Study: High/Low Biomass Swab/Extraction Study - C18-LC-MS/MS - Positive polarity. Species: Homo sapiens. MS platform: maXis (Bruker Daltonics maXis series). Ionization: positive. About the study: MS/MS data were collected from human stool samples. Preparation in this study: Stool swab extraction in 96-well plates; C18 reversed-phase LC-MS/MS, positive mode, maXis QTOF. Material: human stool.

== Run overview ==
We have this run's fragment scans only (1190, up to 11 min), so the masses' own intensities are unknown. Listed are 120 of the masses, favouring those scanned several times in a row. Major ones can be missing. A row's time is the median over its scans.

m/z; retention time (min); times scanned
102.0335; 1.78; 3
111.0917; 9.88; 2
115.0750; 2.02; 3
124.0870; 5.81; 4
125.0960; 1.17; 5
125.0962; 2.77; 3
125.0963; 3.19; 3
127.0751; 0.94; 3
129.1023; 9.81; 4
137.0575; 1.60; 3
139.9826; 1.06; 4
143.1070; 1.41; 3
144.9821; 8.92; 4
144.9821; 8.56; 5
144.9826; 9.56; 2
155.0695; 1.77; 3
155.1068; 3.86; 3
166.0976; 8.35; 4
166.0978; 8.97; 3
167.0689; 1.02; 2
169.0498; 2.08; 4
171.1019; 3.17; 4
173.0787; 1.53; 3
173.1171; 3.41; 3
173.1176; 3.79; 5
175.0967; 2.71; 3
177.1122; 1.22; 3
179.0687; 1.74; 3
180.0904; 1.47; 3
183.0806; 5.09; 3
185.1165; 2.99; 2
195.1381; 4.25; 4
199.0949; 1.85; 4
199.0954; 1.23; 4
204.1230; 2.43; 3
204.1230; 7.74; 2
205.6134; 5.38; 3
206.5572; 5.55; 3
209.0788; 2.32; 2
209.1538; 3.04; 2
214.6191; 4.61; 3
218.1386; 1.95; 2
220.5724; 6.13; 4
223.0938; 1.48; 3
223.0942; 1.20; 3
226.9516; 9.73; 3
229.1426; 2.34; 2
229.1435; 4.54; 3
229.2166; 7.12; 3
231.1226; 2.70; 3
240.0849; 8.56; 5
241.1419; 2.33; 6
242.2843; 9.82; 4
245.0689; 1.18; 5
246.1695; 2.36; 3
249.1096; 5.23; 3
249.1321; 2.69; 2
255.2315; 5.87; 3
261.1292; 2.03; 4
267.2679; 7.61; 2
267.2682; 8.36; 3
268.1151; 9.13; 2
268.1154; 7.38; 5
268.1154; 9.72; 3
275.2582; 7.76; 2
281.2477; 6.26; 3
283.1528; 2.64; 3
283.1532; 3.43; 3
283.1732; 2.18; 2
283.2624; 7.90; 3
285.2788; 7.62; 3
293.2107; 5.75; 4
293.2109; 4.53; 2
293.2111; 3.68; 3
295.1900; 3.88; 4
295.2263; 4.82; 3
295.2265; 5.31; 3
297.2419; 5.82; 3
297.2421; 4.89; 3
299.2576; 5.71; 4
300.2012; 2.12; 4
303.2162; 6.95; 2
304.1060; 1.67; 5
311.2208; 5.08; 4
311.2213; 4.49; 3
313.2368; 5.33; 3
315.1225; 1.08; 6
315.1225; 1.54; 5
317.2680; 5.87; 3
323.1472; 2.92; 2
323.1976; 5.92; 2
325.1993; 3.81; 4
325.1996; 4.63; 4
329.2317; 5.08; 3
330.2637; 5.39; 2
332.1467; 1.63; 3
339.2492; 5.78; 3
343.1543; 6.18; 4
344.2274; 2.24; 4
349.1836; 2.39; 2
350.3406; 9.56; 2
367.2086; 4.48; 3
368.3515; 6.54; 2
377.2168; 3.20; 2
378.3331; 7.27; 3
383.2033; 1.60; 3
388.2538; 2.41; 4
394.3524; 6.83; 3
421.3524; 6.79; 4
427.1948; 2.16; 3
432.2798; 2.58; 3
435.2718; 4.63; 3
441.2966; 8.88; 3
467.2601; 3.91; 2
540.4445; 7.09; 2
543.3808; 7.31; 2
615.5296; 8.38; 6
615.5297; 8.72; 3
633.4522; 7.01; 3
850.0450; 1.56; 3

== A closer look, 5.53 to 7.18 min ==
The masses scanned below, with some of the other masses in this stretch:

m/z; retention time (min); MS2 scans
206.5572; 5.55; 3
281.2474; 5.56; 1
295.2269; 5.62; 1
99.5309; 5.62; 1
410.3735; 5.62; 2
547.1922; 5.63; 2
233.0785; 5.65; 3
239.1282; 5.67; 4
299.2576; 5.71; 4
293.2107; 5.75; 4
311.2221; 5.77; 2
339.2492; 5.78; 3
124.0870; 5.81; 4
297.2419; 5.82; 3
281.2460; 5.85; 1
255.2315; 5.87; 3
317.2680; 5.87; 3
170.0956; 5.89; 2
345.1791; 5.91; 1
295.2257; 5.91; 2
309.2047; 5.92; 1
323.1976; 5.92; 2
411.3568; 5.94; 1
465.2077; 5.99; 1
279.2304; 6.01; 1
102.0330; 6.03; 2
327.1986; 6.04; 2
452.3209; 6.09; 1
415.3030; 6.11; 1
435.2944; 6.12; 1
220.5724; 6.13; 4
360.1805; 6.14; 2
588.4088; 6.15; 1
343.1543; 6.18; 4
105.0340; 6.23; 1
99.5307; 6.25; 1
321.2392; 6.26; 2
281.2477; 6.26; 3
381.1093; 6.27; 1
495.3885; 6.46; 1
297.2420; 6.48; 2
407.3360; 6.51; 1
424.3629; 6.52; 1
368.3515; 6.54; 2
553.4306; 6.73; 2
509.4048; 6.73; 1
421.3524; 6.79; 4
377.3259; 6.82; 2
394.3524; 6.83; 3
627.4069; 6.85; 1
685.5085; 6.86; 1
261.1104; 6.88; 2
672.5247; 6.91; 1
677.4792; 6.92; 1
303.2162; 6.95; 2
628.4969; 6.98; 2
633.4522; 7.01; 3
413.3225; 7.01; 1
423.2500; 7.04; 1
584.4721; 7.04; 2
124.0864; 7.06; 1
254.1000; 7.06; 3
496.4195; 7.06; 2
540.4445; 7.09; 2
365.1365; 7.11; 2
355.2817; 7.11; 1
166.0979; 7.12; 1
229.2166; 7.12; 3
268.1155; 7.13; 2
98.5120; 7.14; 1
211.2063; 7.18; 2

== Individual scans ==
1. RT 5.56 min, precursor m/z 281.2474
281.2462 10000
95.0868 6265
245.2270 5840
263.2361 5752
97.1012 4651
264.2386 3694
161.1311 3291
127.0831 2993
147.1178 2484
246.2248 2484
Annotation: Ion formula C18H33O2+; adduct and structure open.

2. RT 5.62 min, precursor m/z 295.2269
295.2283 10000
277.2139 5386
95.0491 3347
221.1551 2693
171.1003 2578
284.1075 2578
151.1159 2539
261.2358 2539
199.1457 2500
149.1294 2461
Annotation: Ion formula C18H31O3+; adduct and structure open. Much of the strong signal is not assigned to this ion.

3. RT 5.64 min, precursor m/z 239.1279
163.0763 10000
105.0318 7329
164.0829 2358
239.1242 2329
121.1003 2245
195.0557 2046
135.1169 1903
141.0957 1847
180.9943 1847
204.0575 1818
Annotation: Best ion formula, uncertain: C13H19O4+. Much of the strong signal is not assigned to this ion.

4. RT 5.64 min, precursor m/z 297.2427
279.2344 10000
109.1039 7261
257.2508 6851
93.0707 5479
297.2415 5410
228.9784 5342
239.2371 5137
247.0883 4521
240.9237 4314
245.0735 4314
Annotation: Ion formula C18H33O3+; adduct and structure open. Much of the strong signal is not assigned to this ion.

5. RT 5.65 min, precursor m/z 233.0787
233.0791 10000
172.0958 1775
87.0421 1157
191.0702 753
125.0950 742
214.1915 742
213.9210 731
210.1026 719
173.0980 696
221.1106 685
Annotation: Best ion formula, uncertain: C11H14NaO4+. This ion alone may not settle the call.

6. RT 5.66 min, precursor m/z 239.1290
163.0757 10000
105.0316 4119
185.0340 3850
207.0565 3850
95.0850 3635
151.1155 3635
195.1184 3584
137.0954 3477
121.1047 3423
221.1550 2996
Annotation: Best ion formula, uncertain: C13H19O4+. A better scan would help confirm this. Much of the strong signal is not assigned to this ion.

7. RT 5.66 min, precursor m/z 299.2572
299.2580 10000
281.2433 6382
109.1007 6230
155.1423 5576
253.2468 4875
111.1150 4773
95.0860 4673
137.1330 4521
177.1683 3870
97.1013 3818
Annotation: Best ion formula, uncertain: C18H35O3+. Much of the strong signal is not assigned to this ion.

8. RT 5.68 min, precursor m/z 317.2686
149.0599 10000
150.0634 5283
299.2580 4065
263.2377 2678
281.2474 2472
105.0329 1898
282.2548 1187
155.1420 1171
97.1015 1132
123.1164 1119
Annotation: Likely formula C18H36O4 ([M+H]+, ion C18H37O4+).

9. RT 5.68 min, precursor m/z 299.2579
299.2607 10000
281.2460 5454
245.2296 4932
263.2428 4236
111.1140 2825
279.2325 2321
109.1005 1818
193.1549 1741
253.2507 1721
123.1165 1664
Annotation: Best ion formula, uncertain: C18H35O3+.

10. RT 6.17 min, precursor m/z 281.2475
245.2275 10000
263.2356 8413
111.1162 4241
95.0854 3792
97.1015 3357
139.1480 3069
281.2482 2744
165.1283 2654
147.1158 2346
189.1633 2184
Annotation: Ion formula C18H33O2+; adduct and structure open. (p = 1.00). Likely class: Fatty Acyls.
Fragment ions:
m/z 281.2482 precursor
m/z 263.2356 C18H31O+ loss of H2O
m/z 245.2275 C18H29+ loss of 2 H2O
m/z 165.1283 C11H17O+
m/z 147.1158 C11H15+
m/z 139.1480 C10H19+
m/z 111.1162 C8H15+
m/z 97.1015 C7H13+
m/z 95.0854 C7H11+

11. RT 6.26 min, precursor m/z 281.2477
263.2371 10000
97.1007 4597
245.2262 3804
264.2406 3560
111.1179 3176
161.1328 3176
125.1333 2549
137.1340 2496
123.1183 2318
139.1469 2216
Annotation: Ion formula C18H33O2+; adduct and structure open. (p = 1.00). Likely class: Fatty Acyls.
Fragment ions:
m/z 263.2371 C18H31O+ loss of H2O
m/z 245.2262 C18H29+ loss of 2 H2O
m/z 139.1469 C10H19+
m/z 137.1340 C10H17+
m/z 125.1333 C9H17+
m/z 123.1183 C9H15+
m/z 111.1179 C8H15+
m/z 97.1007 C7H13+

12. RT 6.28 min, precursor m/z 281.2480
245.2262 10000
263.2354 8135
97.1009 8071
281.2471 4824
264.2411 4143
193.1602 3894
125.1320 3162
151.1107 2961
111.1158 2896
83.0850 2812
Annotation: Ion formula C18H33O2+; adduct and structure open. (p = 1.00).
Fragment ions:
m/z 281.2471 precursor
m/z 263.2354 C18H31O+ loss of H2O
m/z 245.2262 C18H29+ loss of 2 H2O
m/z 193.1602 C13H21O+ loss of C5H12O
m/z 151.1107 C10H15O+
m/z 125.1320 C9H17+
m/z 111.1158 C8H15+
m/z 97.1009 C7H13+
m/z 83.0850 C6H11+

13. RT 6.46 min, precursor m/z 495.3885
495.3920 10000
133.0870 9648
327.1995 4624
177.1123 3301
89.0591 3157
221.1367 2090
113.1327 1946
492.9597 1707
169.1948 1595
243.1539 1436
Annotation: Best ion formula, uncertain: C26H55O8+. (p = 0.57).
Candidates for C26H54O8 [M+H]+, with the chance of each:
Dodecylheptaglycol, CCCCCCCCCCCCOCCOCCOCCOCCOCCOCCOCCO 38%
other 62%
Fragment ions:
m/z 495.3920 precursor
m/z 327.1995 C14H31O8+
m/z 221.1367 C10H21O5+
m/z 177.1123 C8H17O4+
m/z 169.1948 C12H25+
m/z 133.0870 C6H13O3+
m/z 113.1327 C8H17+
m/z 89.0591 C4H9O2+

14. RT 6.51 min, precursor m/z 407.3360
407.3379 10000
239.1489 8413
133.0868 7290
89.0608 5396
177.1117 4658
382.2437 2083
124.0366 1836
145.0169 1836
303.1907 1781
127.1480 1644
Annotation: [M+H]+ of C22H46O6; a weak lead is Laureth-5, CCCCCCCCCCCCOCCOCCOCCOCCOCCO or something close to it.

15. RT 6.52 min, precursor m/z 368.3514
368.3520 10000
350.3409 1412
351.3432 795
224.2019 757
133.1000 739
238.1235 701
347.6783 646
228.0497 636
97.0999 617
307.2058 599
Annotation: Best ion formula, uncertain: C23H46NO2+. A better scan would help confirm this.

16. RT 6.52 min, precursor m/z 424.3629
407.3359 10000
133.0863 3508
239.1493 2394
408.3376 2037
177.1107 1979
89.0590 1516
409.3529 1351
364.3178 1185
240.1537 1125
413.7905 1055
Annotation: Appears at about the same time as scan 14, and the two masses fit one molecule, C22H46O6, as [M+H]+ there and [M+NH4]+ here. Likely Laureth-5, CCCCCCCCCCCCOCCOCCOCCOCCOCCO or a close isomer (C22H46O6, [M+NH4]+). (p = 0.83).
Fragment ions:
m/z 407.3359 C22H47O6+ loss of NH3
m/z 239.1493 C10H23O6+

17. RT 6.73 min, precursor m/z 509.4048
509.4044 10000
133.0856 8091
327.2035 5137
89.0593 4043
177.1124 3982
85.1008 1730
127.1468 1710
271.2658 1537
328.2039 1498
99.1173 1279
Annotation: Likely formula C27H56O8 ([M+H]+, ion C27H57O8+). (p = 0.85).
Candidates for C27H56O8 [M+H]+, with the chance of each:
CCCCCCCCCCCCCOCCOCCOCCOCCOCCOCCOCCO 27%
CC(C)CCCCCCCCCCOCCOCCOCCOCCOCCOCCOCCO 11%
other 62%
Fragment ions:
m/z 509.4044 precursor
m/z 327.2035 C14H31O8+
m/z 271.2658 C17H35O2+
m/z 127.1468 C9H19+
m/z 99.1173 C7H15+
m/z 85.1008 C6H13+

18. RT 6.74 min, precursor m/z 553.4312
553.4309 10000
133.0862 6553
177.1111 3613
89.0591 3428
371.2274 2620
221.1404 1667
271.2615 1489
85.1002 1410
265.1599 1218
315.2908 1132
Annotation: Likely formula C29H60O9 ([M+H]+, ion C29H61O9+). (p = 0.93). Likely class: Organooxygen compounds.
Candidates for C29H60O9 [M+H]+, with the chance of each:
CCCCCCCCCCCCCOCCOCCOCCOCCOCCOCCOCCOCCO 36%
CC(C)CCCCCCCCCCOCCOCCOCCOCCOCCOCCOCCOCCO 5%
other 59%
Fragment ions:
m/z 553.4309 precursor
m/z 371.2274 C16H35O9+
m/z 315.2908 C19H39O3+
m/z 271.2615 C17H35O2+
m/z 221.1404 C10H21O5+
m/z 177.1111 C8H17O4+
m/z 133.0862 C6H13O3+
m/z 89.0591 C4H9O2+
m/z 85.1002 C6H13+

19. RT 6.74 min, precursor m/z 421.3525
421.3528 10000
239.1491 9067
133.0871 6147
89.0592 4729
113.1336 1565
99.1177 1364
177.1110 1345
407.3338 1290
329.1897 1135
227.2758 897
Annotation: Likely formula C23H48O6 ([M+H]+, ion C23H49O6+). (p = 0.94). Likely class: Organooxygen compounds.
Fragment ions:
m/z 421.3528 precursor
m/z 407.3338 C22H47O6+ loss of CH2
m/z 239.1491 C10H23O6+
m/z 113.1336 C8H17+
m/z 99.1177 C7H15+

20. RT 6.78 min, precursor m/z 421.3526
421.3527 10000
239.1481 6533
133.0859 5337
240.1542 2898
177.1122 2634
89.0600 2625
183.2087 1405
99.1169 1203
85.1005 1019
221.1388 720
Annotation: Likely formula C23H48O6 ([M+H]+, ion C23H49O6+). (p = 0.91).
Candidates for C23H48O6 [M+H]+, with the chance of each:
2-[2-[2-[2-(2-tridecoxyethoxy)ethoxy]ethoxy]ethoxy]ethanol, CCCCCCCCCCCCCOCCOCCOCCOCCOCCO 46%
CC(C)CC(C)CC(C)CC(C)COCCOCCOCCOCCOCCO 4%
CC(C)CC(C)CCCC(C)CCOCCOCCOCCOCCOCCO 3%
other 47%
Fragment ions:
m/z 421.3527 precursor
m/z 239.1481 C10H23O6+
m/z 99.1169 C7H15+
m/z 85.1005 C6H13+

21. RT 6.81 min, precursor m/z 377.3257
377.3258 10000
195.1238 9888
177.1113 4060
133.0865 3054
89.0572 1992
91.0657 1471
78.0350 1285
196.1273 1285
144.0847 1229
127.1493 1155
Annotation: Likely formula C21H44O5 ([M+H]+, ion C21H45O5+). (p = 0.79).
Candidates for C21H44O5 [M+H]+, with the chance of each:
2-[2-[2-(2-tridecoxyethoxy)ethoxy]ethoxy]ethanol, CCCCCCCCCCCCCOCCOCCOCCOCCO 37%
1-[2-[2-[2-(2-pentoxyethoxy)ethoxy]ethoxy]ethoxy]octane, CCCCCCCCOCCOCCOCCOCCOCCCCC 7%
2-[2-[2-(2-tridecan-6-yloxyethoxy)ethoxy]ethoxy]ethanol, CCCCCCCC(CCCCC)OCCOCCOCCOCCO 6%
1-[2-[2-[2-(2-hexoxyethoxy)ethoxy]ethoxy]ethoxy]heptane, CCCCCCCOCCOCCOCCOCCOCCCCCC 6%
2-[2-[2-(2-tridecan-5-yloxyethoxy)ethoxy]ethoxy]ethanol, CCCCCCCCC(CCCC)OCCOCCOCCOCCO 5%
other 39%
Fragment ions:
m/z 377.3258 precursor
m/z 195.1238 C8H19O5+
m/z 127.1493 C9H19+

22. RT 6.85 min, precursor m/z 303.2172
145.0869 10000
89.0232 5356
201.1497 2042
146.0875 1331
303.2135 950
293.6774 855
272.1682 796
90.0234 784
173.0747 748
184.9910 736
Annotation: Likely formula C16H30O5 ([M+H]+, ion C16H31O5+). (p = 0.92). Likely class: Fatty Acyls. A better scan would help confirm this.
Candidates for C16H30O5 [M+H]+, with the chance of each:
dibutyl 2-butoxybutanedioate, CCCCOC(=O)CC(OCCCC)C(=O)OCCCC 45%
bis(2-methylpropyl) 2-(2-methylpropoxy)butanedioate, CC(C)COC(=O)CC(OCC(C)C)C(=O)OCC(C)C 13%
other 42%
Fragment ions:
m/z 303.2135 precursor
m/z 201.1497 C11H21O3+
m/z 145.0869 C7H13O3+
m/z 89.0232 C3H5O3+

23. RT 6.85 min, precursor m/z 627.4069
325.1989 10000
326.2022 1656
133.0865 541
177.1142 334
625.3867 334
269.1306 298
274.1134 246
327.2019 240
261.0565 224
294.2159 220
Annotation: Best ion formula, uncertain: C32H60NaO10+. (p = 0.87).
Fragment ions:
m/z 133.0865 C6H13O3+

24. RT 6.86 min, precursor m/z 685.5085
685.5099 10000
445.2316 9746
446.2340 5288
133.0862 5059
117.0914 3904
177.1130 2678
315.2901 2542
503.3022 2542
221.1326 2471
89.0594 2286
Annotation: Best ion formula, uncertain: C35H73O12+. This ion alone may not settle the call. (p = 0.65).
Fragment ions:
m/z 685.5099 precursor
m/z 503.3022 C22H47O12+
m/z 445.2316 C18H37O12+
m/z 315.2901 C19H39O3+
m/z 221.1326 C17H17+
m/z 177.1130 C8H17O4+
m/z 133.0862 C6H13O3+
m/z 117.0914 C6H13O2+
m/z 89.0594 C4H9O2+

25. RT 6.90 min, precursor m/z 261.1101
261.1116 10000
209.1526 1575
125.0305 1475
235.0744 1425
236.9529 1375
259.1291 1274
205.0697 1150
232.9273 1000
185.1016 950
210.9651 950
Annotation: Best ion formula, uncertain: C13H18NaO4+. This ion alone may not settle the call.

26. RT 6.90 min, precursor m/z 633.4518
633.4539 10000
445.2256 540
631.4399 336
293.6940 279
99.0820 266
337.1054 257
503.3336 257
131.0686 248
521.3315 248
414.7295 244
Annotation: Best ion formula, uncertain: C32H66NaO10+. This ion alone may not settle the call.

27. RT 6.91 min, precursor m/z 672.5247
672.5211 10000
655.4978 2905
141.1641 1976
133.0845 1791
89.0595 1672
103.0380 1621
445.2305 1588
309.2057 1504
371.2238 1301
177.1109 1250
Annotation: Best ion formula, uncertain: C34H74NO11+. The call may need more than this one scan.

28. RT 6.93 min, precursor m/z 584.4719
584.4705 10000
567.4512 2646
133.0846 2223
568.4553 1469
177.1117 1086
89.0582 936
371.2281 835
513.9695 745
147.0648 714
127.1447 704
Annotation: Best ion formula, uncertain: C30H66NO9+. A better scan would help confirm this.

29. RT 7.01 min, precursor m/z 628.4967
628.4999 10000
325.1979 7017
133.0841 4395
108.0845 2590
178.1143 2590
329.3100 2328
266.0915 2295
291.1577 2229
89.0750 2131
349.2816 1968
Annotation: Best ion formula, uncertain: C32H70NO10+. A better scan would help confirm this.

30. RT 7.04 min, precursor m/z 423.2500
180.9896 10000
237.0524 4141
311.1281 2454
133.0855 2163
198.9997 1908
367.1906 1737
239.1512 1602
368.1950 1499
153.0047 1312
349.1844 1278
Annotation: Best ion formula, uncertain: C20H40O7P+. A better scan would help confirm this. (p = 0.65).
Candidates for C20H39O7P [M+H]+, with the chance of each:
dibutyl 2-dibutoxyphosphorylbutanedioate, CCCCOC(=O)CC(C(=O)OCCCC)P(=O)(OCCCC)OCCCC 24%
(1,4-dioctoxy-1,4-dioxobutan-2-yl)phosphonic acid, CCCCCCCCOC(=O)CC(C(=O)OCCCCCCCC)P(=O)(O)O 5%
other 71%
Fragment ions:
m/z 367.1906 C16H32O7P+ loss of C4H8
m/z 311.1281 C12H24O7P+
m/z 237.0524 C8H14O6P+
m/z 198.9997 C4H8O7P+
m/z 180.9896 C4H6O6P+
m/z 133.0855 C6H13O3+

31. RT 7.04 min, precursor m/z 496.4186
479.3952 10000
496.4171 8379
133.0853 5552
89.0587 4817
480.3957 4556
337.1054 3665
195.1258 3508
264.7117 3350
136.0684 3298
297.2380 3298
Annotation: Best ion formula, uncertain: C26H58NO7+. A better scan would help confirm this.

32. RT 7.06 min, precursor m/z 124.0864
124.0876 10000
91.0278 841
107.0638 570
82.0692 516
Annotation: Ion formula C6H10N3+; adduct and structure open. A better scan would help confirm this.

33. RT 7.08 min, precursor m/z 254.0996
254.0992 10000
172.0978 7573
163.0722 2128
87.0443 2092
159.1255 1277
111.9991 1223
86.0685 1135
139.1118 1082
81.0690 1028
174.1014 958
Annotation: Best ion formula, uncertain: C10H17NNaO5+. A better scan would help confirm this. (p = 0.74).
Candidates for C10H17NO5 [M+Na]+, with the chance of each:
2-[acetyl(2-acetyloxyethyl)amino]ethyl acetate, CC(=O)OCCN(CCOC(C)=O)C(C)=O 26%
other 74%
Fragment ions:
m/z 254.0992 precursor
m/z 172.0978 C8H14NO3+ loss of C2H3NaO2
m/z 163.0722 C8H12NaO2+ loss of C2H5NO3
m/z 139.1118 C9H15O+
m/z 111.9991 C2H3NNaO3+
m/z 87.0443 C4H7O2+

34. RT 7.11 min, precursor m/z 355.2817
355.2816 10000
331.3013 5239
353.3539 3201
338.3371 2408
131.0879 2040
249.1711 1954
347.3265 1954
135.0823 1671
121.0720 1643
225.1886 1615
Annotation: Best ion formula, uncertain: C19H40NaO4+. This ion alone may not settle the call. Much of the strong signal is not assigned to this ion.

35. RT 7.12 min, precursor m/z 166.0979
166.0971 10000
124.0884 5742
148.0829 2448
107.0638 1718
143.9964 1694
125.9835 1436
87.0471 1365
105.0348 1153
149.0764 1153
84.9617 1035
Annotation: Best ion formula, uncertain: C8H12N3O+. A better scan would help confirm this.

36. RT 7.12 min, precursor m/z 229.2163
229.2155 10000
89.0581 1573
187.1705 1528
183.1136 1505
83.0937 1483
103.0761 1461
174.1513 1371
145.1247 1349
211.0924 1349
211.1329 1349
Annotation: Best ion formula, uncertain: C14H29O2+. Much of the strong signal is not assigned to this ion.

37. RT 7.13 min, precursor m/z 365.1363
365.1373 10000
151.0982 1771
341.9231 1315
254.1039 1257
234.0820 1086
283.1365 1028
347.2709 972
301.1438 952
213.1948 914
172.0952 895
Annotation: Best ion formula, uncertain: C20H22NaO5+. This ion alone may not settle the call.

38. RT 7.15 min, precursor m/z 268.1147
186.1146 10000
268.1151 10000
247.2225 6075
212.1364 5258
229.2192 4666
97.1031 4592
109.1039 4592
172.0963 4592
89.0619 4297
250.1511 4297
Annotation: Unassigned.

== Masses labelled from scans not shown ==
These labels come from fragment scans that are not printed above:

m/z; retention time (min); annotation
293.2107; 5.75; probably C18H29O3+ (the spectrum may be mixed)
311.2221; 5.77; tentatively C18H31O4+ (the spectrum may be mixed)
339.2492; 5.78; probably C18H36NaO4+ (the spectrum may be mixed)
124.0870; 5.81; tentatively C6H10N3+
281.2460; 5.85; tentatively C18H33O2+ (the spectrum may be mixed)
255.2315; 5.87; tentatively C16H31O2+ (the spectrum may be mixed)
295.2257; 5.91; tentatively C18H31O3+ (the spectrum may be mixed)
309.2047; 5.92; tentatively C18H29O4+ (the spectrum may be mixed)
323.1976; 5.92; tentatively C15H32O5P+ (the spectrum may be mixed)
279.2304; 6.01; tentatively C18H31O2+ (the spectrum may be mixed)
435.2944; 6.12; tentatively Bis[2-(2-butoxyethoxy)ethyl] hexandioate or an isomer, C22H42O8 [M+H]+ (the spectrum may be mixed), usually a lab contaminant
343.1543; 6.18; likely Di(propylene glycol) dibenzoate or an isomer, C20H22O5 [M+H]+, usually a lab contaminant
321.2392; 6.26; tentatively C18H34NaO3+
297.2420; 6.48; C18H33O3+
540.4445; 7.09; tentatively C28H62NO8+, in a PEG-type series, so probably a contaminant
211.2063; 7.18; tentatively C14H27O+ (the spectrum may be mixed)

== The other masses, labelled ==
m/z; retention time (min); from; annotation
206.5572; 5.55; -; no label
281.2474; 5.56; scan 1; probably C18H33O2+
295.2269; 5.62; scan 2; probably C18H31O3+ (the spectrum may be mixed)
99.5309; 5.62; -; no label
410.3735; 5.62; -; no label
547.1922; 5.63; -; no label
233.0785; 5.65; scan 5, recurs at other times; tentatively C11H14NaO4+ (perhaps background, or a peak's tail)
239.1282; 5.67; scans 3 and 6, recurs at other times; tentatively C13H19O4+ (the spectrum may be mixed) (perhaps background, or a peak's tail)
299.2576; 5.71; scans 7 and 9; tentatively C18H35O3+ (the spectrum may be mixed)
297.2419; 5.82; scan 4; probably C18H33O3+ (the spectrum may be mixed)
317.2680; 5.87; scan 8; probably C18H36O4 [M+H]+
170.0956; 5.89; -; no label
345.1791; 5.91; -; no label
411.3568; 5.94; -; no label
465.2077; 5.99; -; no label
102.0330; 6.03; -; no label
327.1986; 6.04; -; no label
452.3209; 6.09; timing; probably [M+NH4]+ of the molecule that gives 435.2944 (tentatively Bis[2-(2-butoxyethoxy)ethyl] hexandioate or an isomer), usually a lab contaminant
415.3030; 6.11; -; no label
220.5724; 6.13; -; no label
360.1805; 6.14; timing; probably [M+NH4]+ of the molecule that gives 343.1543 (likely Di(propylene glycol) dibenzoate or an isomer), usually a lab contaminant
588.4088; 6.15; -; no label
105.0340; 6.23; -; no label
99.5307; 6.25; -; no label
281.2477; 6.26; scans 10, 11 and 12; C18H33O2+
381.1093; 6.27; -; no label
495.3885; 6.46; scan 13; tentatively C26H55O8+
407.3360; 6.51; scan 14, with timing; probably [M+H]+ of the molecule that gives 424.3629 (likely Laureth-5 or an isomer), usually a lab contaminant
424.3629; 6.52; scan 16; likely Laureth-5 or an isomer, C22H46O6 [M+NH4]+, usually a lab contaminant
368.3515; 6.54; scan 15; tentatively C23H46NO2+
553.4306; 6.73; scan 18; probably C29H60O9 [M+H]+
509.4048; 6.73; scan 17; probably C27H56O8 [M+H]+
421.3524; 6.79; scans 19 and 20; probably C23H48O6 [M+H]+
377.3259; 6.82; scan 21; probably C21H44O5 [M+H]+
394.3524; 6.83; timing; probably [M+NH4]+ of the molecule that gives 377.3259 (C21H44O5)
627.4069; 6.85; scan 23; tentatively C32H60NaO10+
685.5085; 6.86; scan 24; tentatively C35H73O12+
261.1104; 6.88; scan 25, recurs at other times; tentatively C13H18NaO4+ (perhaps background, or a peak's tail)
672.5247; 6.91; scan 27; tentatively C34H74NO11+, in a PEG-type series, so probably a contaminant
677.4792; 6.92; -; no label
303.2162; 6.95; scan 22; probably C16H30O5 [M+H]+
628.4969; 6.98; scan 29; tentatively C32H70NO10+, in a PEG-type series, so probably a contaminant
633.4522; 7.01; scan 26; tentatively C32H66NaO10+
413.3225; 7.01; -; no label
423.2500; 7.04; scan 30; tentatively C20H40O7P+
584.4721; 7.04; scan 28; tentatively C30H66NO9+, in a PEG-type series, so probably a contaminant
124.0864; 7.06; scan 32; probably C6H10N3+
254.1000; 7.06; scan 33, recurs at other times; tentatively C10H17NNaO5+ (perhaps background, or a peak's tail)
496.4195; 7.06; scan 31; tentatively C26H58NO7+, in a PEG-type series, so probably a contaminant
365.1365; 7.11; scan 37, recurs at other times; tentatively C20H22NaO5+ (perhaps background, or a peak's tail)
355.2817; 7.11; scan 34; tentatively C19H40NaO4+ (the spectrum may be mixed)
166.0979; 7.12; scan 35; tentatively C8H12N3O+
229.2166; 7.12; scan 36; tentatively C14H29O2+ (the spectrum may be mixed)
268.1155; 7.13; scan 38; no label
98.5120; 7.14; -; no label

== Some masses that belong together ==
- At 6.12 min, 2 masses probably come from one molecule, tentatively Bis[2-(2-butoxyethoxy)ethyl] hexandioate or an isomer (C22H42O8), usually a lab contaminant: 435.2944 [M+H]+ and 452.3209 [M+NH4]+.
- At 6.18 min, 2 masses probably come from one molecule, likely Di(propylene glycol) dibenzoate or an isomer (C20H22O5), usually a lab contaminant: 343.1543 [M+H]+ and 360.1805 [M+NH4]+.
- At 6.52 min, 2 masses probably come from one molecule, likely Laureth-5 or an isomer (C22H46O6), usually a lab contaminant: 424.3629 [M+NH4]+ and 407.3360 [M+H]+.
- At 6.82 min, 2 masses probably come from one molecule, C21H44O5: 377.3259 [M+H]+ and 394.3524 [M+NH4]+.